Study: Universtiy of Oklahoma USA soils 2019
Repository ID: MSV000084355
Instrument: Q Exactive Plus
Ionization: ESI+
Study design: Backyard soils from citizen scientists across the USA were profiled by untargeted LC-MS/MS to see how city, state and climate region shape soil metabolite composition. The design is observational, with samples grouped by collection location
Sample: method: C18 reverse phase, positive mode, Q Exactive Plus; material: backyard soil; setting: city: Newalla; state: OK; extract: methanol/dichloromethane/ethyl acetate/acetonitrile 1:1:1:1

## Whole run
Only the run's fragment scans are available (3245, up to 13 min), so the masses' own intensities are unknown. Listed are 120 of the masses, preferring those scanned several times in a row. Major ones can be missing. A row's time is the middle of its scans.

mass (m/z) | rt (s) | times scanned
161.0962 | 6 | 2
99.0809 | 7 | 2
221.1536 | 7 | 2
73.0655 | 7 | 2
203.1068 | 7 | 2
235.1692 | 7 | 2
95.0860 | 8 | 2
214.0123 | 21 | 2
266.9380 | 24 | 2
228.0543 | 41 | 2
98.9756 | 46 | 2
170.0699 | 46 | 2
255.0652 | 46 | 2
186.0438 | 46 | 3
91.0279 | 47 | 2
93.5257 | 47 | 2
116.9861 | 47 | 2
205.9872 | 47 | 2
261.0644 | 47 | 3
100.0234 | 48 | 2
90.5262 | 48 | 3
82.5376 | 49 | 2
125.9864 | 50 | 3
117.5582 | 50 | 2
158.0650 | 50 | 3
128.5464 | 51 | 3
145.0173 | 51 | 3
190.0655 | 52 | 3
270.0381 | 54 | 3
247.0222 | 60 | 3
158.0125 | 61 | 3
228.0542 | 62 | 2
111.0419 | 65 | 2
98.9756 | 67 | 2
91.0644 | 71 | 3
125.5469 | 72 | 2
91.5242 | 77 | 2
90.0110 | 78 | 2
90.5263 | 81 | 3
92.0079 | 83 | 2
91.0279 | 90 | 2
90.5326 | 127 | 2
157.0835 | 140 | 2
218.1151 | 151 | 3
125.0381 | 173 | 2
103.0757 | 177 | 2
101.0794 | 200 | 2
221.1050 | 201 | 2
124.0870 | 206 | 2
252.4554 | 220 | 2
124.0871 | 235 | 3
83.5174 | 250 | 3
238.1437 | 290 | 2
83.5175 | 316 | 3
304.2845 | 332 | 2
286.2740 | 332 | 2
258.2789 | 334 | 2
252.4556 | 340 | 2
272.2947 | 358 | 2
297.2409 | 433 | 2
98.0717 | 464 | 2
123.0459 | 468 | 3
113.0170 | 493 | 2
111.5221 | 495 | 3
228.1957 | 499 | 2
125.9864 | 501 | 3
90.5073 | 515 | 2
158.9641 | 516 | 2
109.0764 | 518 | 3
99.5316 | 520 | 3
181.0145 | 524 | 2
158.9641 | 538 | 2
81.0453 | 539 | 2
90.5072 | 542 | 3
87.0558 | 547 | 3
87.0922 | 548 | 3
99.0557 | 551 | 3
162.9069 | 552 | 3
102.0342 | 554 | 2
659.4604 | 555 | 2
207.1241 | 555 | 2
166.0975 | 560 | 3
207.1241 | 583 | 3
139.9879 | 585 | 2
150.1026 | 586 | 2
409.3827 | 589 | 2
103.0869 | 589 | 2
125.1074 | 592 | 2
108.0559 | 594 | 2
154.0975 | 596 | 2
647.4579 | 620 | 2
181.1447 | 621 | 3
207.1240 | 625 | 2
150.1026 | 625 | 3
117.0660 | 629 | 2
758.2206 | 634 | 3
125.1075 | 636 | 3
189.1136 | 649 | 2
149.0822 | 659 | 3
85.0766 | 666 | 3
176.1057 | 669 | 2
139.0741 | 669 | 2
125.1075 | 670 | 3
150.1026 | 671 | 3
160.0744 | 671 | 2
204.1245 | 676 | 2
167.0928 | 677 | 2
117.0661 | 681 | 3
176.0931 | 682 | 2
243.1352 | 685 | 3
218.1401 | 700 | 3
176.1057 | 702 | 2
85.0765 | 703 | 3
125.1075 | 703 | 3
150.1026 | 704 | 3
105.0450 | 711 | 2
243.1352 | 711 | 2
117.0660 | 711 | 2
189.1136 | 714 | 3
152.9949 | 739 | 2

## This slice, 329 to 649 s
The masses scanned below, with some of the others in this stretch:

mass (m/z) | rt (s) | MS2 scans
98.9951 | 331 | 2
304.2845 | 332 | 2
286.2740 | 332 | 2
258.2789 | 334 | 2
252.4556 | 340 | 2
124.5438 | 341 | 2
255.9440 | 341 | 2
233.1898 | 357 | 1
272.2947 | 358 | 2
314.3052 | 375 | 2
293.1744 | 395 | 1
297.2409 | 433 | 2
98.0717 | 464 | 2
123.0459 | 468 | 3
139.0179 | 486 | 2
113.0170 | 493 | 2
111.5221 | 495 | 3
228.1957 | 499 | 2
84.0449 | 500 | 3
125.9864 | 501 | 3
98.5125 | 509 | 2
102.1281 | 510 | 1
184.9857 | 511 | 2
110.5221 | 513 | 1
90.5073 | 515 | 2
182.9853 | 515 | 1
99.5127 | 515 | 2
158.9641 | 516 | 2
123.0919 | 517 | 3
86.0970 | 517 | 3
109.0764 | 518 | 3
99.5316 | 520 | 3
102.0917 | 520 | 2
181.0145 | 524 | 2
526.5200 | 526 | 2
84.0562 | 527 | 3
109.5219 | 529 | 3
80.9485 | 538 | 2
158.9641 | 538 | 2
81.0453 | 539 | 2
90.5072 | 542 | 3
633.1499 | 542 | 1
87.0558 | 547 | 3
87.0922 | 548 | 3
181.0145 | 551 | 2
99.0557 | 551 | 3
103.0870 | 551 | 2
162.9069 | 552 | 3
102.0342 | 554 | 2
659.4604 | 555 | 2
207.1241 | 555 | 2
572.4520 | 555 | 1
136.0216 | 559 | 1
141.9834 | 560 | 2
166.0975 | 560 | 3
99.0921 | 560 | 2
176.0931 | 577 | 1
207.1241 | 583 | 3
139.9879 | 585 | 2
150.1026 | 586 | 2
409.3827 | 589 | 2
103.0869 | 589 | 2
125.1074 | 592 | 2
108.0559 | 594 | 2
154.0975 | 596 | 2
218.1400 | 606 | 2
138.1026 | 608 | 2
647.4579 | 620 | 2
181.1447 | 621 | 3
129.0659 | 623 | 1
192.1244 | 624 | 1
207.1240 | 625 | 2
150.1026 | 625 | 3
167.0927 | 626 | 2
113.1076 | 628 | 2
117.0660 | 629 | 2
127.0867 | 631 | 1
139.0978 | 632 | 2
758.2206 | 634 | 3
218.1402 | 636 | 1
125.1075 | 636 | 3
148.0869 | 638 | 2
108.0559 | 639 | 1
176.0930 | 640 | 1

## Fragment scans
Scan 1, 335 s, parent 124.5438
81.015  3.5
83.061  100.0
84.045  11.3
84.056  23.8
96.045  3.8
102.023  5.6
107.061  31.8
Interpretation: Unknown.

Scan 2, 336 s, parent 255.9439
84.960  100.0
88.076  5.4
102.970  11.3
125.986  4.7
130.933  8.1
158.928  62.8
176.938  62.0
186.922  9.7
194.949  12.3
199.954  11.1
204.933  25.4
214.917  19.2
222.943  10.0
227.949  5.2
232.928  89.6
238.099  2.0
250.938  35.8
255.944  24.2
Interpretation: Likely inorganic or metal-containing ion.

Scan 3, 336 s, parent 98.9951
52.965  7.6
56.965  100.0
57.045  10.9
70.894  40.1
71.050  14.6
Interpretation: Likely inorganic or metal-containing ion.

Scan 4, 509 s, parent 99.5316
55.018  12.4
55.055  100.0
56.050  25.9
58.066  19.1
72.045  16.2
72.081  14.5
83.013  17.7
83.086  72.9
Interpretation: No confident match or formula.

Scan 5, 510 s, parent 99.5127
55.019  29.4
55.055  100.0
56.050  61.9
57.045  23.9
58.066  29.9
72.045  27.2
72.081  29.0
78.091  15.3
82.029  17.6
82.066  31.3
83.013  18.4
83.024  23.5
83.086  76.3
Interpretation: Unknown.

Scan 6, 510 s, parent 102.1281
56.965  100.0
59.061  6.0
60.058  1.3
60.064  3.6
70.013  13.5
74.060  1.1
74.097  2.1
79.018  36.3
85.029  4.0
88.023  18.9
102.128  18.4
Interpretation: Tentative composition C6H16N+. This spectrum alone may not be enough to confirm it. Much of the strong signal is not assigned to this ion.

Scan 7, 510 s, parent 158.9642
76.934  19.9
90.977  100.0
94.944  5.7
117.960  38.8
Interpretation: Likely salt cluster ion.

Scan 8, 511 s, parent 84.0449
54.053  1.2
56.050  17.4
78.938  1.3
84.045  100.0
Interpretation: Composition C4H6NO+; not identified further. This scan alone may not settle the call.
Assigned peaks: 56.050 = C3H6N+ (loss of CO) | 84.045 = precursor

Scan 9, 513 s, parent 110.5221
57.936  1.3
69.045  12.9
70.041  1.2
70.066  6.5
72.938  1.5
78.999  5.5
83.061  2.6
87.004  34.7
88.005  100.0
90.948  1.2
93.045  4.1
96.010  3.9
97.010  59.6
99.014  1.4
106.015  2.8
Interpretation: No annotation.

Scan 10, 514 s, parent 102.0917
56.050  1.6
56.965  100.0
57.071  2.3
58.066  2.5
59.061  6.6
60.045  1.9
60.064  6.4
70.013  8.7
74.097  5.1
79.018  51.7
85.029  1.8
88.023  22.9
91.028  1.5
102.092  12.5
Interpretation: Tentative composition C5H12NO+. Possibly formed in the source. Much of the strong signal is not assigned to this ion.

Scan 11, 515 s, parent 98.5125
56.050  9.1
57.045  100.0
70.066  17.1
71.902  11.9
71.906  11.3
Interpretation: Not annotated.

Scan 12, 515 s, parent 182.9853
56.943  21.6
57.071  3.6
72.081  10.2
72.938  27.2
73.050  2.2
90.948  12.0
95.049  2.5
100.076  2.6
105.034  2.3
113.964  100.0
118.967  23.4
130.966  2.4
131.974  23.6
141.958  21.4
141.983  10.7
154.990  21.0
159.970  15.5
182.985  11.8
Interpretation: Likely inorganic or metal-containing ion.

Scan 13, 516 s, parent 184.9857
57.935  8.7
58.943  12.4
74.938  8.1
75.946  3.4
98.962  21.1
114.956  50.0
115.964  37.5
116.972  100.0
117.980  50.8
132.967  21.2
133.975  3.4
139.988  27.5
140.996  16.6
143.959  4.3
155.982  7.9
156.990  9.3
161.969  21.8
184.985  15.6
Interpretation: Likely inorganic or metal-containing ion.

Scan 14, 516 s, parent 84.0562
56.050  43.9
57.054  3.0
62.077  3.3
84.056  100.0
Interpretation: Composition C3H6N3+; not identified further. This scan alone may not settle the call.

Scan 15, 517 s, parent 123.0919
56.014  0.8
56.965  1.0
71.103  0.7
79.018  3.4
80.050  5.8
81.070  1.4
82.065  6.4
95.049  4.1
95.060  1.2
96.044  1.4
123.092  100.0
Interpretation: Composition C7H11N2+; not identified further. This scan alone may not settle the call.
Assigned peaks: 80.050 = C5H6N+ (loss of C2H5N) | 81.070 = C6H9+ (loss of CH2N2) | 82.065 = C5H8N+ (loss of C2H3N) | 95.060 = C5H7N2+ (loss of C2H4) | 123.092 = precursor

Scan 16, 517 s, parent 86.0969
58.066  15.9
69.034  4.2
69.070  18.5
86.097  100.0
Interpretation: Ion C5H12N+, likely [M+H]+ of C5H11N; structure open.
Ranked candidates for C5H11N [M+H]+: 0.41 Piperidine, C1CCNCC1 | 0.10 3-methylbutan-1-imine, CC(C)CC=N | 0.04 2-methylbutan-1-imine, CCC(C)C=N | 0.45 something else
Assigned peaks: 58.066 = C3H8N+ (loss of C2H4) | 69.070 = C5H9+ (loss of NH3) | 86.097 = precursor

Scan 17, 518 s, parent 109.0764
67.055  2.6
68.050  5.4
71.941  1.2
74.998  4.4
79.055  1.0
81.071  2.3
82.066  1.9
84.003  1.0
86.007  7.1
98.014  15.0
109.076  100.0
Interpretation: Composition C6H9N2+; not identified further.

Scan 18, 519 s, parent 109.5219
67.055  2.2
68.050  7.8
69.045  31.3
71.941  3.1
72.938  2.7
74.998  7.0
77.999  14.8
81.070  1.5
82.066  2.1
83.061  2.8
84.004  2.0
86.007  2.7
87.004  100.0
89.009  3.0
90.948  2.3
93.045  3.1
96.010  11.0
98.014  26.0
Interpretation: Not annotated.

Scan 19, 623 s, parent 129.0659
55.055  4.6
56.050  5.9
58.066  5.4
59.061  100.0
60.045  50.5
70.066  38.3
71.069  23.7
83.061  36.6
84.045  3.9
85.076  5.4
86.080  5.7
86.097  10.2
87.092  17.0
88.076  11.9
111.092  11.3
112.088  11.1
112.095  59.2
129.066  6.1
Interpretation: Composition C5H9N2O2+; not identified further.
Assigned peaks: 55.055 = C4H7+ (loss of CH2N2O2) | 56.050 = C3H6N+ (loss of C2H3NO2) | 58.066 = C3H8N+ (loss of C2HNO2) | 59.061 = C2H7N2+ (loss of C3H2O2) | 60.045 = C2H6NO+ (loss of C3H3NO) | 70.066 = C4H8N+ (loss of CHNO2) | 83.061 = C4H7N2+ (loss of CH2O2) | 85.076 = C4H9N2+ (loss of CO2) | 129.066 = precursor

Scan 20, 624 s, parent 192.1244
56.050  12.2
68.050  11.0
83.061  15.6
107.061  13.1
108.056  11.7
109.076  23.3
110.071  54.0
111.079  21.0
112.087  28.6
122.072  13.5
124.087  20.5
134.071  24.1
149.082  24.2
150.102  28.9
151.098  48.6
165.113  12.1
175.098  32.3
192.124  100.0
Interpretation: Composition C9H14N5+; not identified further.
Assigned peaks: 56.050 = C3H6N+ | 68.050 = C4H6N+ | 83.061 = C4H7N2+ | 107.061 = C6H7N2+ (loss of C3H7N3) | 108.056 = C5H6N3+ (loss of C4H8N2) | 109.076 = C6H9N2+ (loss of C3H5N3) | 110.071 = C5H8N3+ (loss of C4H6N2) | 112.087 = C5H10N3+ (loss of C4H4N2) | 122.072 = C6H8N3+ (loss of C3H6N2) | 124.087 = C6H10N3+ (loss of C3H4N2) | 134.071 = C7H8N3+ (loss of C2H6N2) | 149.082 = C7H9N4+ (loss of C2H5N) | 150.102 = C8H12N3+ (loss of CH2N2) | 151.098 = C7H11N4+ (loss of C2H3N) | 165.113 = C8H13N4+ (loss of HCN) | 175.098 = C9H11N4+ (loss of NH3) | 192.124 = precursor

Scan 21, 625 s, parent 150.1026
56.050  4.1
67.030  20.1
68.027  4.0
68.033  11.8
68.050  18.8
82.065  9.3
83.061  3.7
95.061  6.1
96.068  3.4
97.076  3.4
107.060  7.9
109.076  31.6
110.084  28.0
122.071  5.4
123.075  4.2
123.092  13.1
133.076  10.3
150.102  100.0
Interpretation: Composition C8H12N3+; not identified further.
Assigned peaks: 56.050 = C3H6N+ (loss of C5H6N2) | 67.030 = C3H3N2+ (loss of C5H9N) | 68.050 = C4H6N+ (loss of C4H6N2) | 82.065 = C5H8N+ (loss of C3H4N2) | 83.061 = C4H7N2+ (loss of C4H5N) | 95.061 = C5H7N2+ (loss of C3H5N) | 97.076 = C5H9N2+ (loss of C3H3N) | 107.060 = C6H7N2+ (loss of C2H5N) | 109.076 = C6H9N2+ (loss of C2H3N) | 122.071 = C6H8N3+ (loss of C2H4) | 123.092 = C7H11N2+ (loss of HCN) | 133.076 = C8H9N2+ (loss of NH3) | 150.102 = precursor

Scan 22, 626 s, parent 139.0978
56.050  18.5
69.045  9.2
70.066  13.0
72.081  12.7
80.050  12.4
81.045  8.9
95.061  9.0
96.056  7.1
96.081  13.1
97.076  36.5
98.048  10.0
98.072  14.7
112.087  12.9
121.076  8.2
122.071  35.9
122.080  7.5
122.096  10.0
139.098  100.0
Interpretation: Composition C6H11N4+; not identified further.
Assigned peaks: 56.050 = C3H6N+ (loss of C3H5N3) | 69.045 = C3H5N2+ (loss of C3H6N2) | 70.066 = C4H8N+ (loss of C2H3N3) | 72.081 = C4H10N+ (loss of C2HN3) | 80.050 = C5H6N+ (loss of CH5N3) | 81.045 = C4H5N2+ (loss of C2H6N2) | 95.061 = C5H7N2+ (loss of CH4N2) | 96.056 = C4H6N3+ (loss of C2H5N) | 97.076 = C5H9N2+ (loss of CH2N2) | 98.072 = C4H8N3+ (loss of C2H3N) | 112.087 = C5H10N3+ (loss of HCN) | 122.071 = C6H8N3+ (loss of NH3) | 139.098 = precursor

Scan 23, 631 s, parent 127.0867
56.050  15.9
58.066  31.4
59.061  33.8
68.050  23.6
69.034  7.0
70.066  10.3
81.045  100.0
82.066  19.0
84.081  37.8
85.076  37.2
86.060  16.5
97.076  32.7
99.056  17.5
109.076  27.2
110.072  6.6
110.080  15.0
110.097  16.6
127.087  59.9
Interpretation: Ion C6H11N2O+, likely [M+H]+ of C6H10N2O; structure open.
Assigned peaks: 56.050 = C3H6N+ (loss of C3H5NO) | 58.066 = C3H8N+ (loss of C3H3NO) | 59.061 = C2H7N2+ (loss of C4H4O) | 68.050 = C4H6N+ (loss of C2H5NO) | 69.034 = C4H5O+ (loss of C2H6N2) | 70.066 = C4H8N+ (loss of C2H3NO) | 81.045 = C4H5N2+ (loss of C2H6O) | 82.066 = C5H8N+ (loss of CH3NO) | 84.081 = C5H10N+ (loss of HNCO) | 85.076 = C4H9N2+ (loss of C2H2O) | 86.060 = C4H8NO+ (loss of C2H3N) | 97.076 = C5H9N2+ (loss of CH2O) | 99.056 = C4H7N2O+ (loss of C2H4) | 109.076 = C6H9N2+ (loss of H2O) | 127.087 = precursor

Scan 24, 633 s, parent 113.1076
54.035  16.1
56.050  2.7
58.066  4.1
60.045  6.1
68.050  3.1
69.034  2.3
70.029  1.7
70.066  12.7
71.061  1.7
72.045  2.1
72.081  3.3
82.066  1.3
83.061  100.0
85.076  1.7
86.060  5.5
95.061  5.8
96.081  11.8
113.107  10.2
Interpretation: Ion C6H13N2+, likely [M+H]+ of C6H12N2; structure open.
Assigned peaks: 54.035 = C3H4N+ (loss of C3H9N) | 58.066 = C3H8N+ (loss of C3H5N) | 70.066 = C4H8N+ (loss of C2H5N) | 83.061 = C4H7N2+ (loss of C2H6) | 96.081 = C6H10N+ (loss of NH3) | 113.107 = precursor

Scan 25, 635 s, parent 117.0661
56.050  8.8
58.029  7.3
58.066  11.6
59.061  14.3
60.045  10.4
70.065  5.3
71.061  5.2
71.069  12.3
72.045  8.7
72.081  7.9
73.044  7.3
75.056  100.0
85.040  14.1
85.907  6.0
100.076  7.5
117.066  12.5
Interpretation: Ion C4H9N2O2+, likely [M+H]+ of C4H8N2O2; structure open.
Ranked candidates for C4H8N2O2 [M+H]+: 0.08 N-[(Z)-methoxyiminomethyl]acetamide, CON=CNC(C)=O | 0.07 CC(=O)NNC(C)=O | 0.05 methyl N'-acetylcarbamimidate, COC(N)=NC(C)=O | 0.80 something else
Assigned peaks: 56.050 = C3H6N+ (loss of CH3NO2) | 58.029 = C2H4NO+ (loss of C2H5NO) | 58.066 = C3H8N+ (loss of CHNO2) | 59.061 = C2H7N2+ (loss of C2H2O2) | 60.045 = C2H6NO+ (loss of C2H3NO) | 71.061 = C3H7N2+ (loss of CH2O2) | 72.045 = C3H6NO+ (loss of CH3NO) | 75.056 = C2H7N2O+ (loss of C2H2O) | 85.040 = C3H5N2O+ (loss of CH4O) | 117.066 = precursor

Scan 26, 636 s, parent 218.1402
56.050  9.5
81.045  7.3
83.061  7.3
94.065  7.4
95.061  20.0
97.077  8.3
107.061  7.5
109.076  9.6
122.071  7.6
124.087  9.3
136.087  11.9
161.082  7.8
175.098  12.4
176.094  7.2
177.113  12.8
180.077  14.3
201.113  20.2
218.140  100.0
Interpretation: Composition C11H16N5+; not identified further.
Assigned peaks: 56.050 = C3H6N+ | 81.045 = C4H5N2+ | 83.061 = C4H7N2+ | 94.065 = C6H8N+ | 95.061 = C5H7N2+ | 97.077 = C5H9N2+ | 107.061 = C6H7N2+ | 109.076 = C6H9N2+ | 122.071 = C6H8N3+ (loss of C5H8N2) | 124.087 = C6H10N3+ (loss of C5H6N2) | 136.087 = C7H10N3+ (loss of C4H6N2) | 161.082 = C8H9N4+ (loss of C3H7N) | 175.098 = C9H11N4+ (loss of C2H5N) | 176.094 = C8H10N5+ (loss of C3H6) | 201.113 = C11H13N4+ (loss of NH3) | 218.140 = precursor

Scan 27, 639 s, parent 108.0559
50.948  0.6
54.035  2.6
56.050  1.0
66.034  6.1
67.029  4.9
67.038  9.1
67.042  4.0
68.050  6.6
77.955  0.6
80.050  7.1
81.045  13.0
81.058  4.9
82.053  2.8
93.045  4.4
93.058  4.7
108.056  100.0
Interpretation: Composition C5H6N3+; not identified further.
Assigned peaks: 54.035 = C3H4N+ (loss of C2H2N2) | 66.034 = C4H4N+ (loss of CH2N2) | 67.029 = C3H3N2+ (loss of C2H3N) | 68.050 = C4H6N+ (loss of CN2) | 81.045 = C4H5N2+ (loss of HCN) | 108.056 = precursor

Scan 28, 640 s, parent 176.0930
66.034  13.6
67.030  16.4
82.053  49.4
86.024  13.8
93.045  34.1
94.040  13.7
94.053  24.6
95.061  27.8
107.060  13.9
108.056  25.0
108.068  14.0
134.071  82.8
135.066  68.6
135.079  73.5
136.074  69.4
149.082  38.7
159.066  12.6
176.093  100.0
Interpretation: Composition C8H10N5+; not identified further.
Assigned peaks: 66.034 = C4H4N+ | 67.030 = C3H3N2+ | 93.045 = C5H5N2+ (loss of C3H5N3) | 94.040 = C4H4N3+ (loss of C4H6N2) | 94.053 = C5H6N2+• | 95.061 = C5H7N2+ (loss of C3H3N3) | 107.060 = C6H7N2+ (loss of C2H3N3) | 108.056 = C5H6N3+ (loss of C3H4N2) | 108.068 = C6H8N2+• | 134.071 = C7H8N3+ (loss of CH2N2) | 135.066 = C6H7N4+ (loss of C2H3N) | 135.079 = C7H9N3+• | 136.074 = C6H8N4+• | 149.082 = C7H9N4+ (loss of HCN) | 159.066 = C8H7N4+ (loss of NH3) | 176.093 = precursor

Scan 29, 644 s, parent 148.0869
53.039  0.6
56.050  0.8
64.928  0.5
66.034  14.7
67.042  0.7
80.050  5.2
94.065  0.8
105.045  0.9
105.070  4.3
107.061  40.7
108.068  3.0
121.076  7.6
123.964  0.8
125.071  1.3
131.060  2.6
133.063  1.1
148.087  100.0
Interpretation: Composition C8H10N3+; not identified further.
Assigned peaks: 66.034 = C4H4N+ (loss of C4H6N2) | 80.050 = C5H6N+ (loss of C3H4N2) | 107.061 = C6H7N2+ (loss of C2H3N) | 121.076 = C7H9N2+ (loss of HCN) | 131.060 = C8H7N2+ (loss of NH3) | 148.087 = precursor

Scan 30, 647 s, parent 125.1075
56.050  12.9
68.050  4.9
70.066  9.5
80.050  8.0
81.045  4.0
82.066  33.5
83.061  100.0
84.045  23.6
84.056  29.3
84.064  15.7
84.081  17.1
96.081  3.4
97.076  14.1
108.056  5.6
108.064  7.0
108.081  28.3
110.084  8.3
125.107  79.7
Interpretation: Composition C7H13N2+; not identified further.
Assigned peaks: 56.050 = C3H6N+ (loss of C4H7N) | 68.050 = C4H6N+ (loss of C3H7N) | 70.066 = C4H8N+ (loss of C3H5N) | 80.050 = C5H6N+ (loss of C2H7N) | 82.066 = C5H8N+ (loss of C2H5N) | 83.061 = C4H7N2+ (loss of C3H6) | 84.081 = C5H10N+ (loss of C2H3N) | 97.076 = C5H9N2+ (loss of C2H4) | 108.081 = C7H10N+ (loss of NH3) | 125.107 = precursor

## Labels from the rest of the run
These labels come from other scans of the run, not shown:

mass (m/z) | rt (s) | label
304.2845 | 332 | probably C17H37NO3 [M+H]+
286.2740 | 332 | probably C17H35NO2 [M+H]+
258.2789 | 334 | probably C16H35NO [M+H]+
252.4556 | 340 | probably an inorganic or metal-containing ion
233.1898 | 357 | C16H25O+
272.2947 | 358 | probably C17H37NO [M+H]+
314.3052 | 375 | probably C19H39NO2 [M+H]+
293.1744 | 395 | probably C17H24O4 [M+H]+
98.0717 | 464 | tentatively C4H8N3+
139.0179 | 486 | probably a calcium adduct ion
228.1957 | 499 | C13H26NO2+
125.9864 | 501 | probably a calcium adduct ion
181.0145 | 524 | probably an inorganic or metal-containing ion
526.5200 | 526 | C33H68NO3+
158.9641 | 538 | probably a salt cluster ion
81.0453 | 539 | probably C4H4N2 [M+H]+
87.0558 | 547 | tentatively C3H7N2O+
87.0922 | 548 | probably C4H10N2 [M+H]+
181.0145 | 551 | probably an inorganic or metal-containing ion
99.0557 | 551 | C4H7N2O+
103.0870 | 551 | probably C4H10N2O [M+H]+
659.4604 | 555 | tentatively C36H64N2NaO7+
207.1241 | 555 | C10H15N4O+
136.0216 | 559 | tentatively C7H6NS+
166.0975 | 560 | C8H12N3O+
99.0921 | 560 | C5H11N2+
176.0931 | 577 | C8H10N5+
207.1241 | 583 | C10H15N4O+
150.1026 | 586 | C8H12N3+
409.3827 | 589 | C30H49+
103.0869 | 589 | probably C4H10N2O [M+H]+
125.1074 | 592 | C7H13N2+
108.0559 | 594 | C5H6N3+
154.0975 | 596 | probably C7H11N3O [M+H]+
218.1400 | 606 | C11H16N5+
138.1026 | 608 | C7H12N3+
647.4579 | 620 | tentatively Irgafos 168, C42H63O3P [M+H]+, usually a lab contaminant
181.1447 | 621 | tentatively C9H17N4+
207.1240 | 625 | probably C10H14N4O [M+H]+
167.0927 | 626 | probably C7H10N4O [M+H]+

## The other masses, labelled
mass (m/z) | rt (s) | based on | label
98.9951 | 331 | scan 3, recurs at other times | probably an inorganic or metal-containing ion (perhaps background, or a peak's tail)
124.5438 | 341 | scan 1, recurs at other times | unknown (perhaps background, or a peak's tail)
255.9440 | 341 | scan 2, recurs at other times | probably an inorganic or metal-containing ion (perhaps background, or a peak's tail)
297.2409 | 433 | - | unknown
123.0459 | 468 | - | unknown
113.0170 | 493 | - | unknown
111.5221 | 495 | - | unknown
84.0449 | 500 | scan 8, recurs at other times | probably C4H6NO+ (perhaps background, or a peak's tail)
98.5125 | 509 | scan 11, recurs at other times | unknown (perhaps background, or a peak's tail)
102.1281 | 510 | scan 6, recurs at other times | tentatively C6H16N+ (the spectrum may be mixed) (perhaps background, or a peak's tail)
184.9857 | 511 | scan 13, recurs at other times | probably an inorganic or metal-containing ion (perhaps background, or a peak's tail)
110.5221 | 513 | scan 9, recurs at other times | unknown (perhaps background, or a peak's tail)
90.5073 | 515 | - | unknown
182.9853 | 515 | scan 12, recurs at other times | probably an inorganic or metal-containing ion (perhaps background, or a peak's tail)
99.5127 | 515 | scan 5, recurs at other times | unknown (perhaps background, or a peak's tail)
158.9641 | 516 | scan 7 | probably a salt cluster ion
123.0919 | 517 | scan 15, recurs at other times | probably C7H11N2+ (perhaps background, or a peak's tail)
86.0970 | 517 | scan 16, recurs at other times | probably C5H11N [M+H]+ (perhaps background, or a peak's tail)
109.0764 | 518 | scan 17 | probably C6H9N2+
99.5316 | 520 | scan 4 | unknown
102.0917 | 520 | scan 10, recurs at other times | tentatively C5H12NO+ (the spectrum may be mixed) (perhaps background, or a peak's tail)
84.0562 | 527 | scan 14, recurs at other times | probably C3H6N3+ (perhaps background, or a peak's tail)
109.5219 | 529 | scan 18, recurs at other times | unknown (perhaps background, or a peak's tail)
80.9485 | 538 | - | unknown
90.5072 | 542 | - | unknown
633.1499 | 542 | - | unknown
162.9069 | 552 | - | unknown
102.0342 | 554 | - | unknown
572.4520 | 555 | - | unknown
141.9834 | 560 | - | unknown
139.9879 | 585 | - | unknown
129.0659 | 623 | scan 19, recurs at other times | C5H9N2O2+ (perhaps background, or a peak's tail)
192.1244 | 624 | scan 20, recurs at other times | C9H14N5+ (perhaps background, or a peak's tail)
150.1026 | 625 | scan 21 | C8H12N3+
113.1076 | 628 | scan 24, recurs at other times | probably C6H12N2 [M+H]+ (perhaps background, or a peak's tail)
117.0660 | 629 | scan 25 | probably C4H8N2O2 [M+H]+
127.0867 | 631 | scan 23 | probably C6H10N2O [M+H]+
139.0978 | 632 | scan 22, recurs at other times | C6H11N4+ (perhaps background, or a peak's tail)
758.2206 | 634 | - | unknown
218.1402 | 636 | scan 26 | C11H16N5+
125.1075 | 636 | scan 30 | C7H13N2+
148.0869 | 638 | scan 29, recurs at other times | C8H10N3+ (perhaps background, or a peak's tail)
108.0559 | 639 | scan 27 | C5H6N3+
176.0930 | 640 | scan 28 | C8H10N5+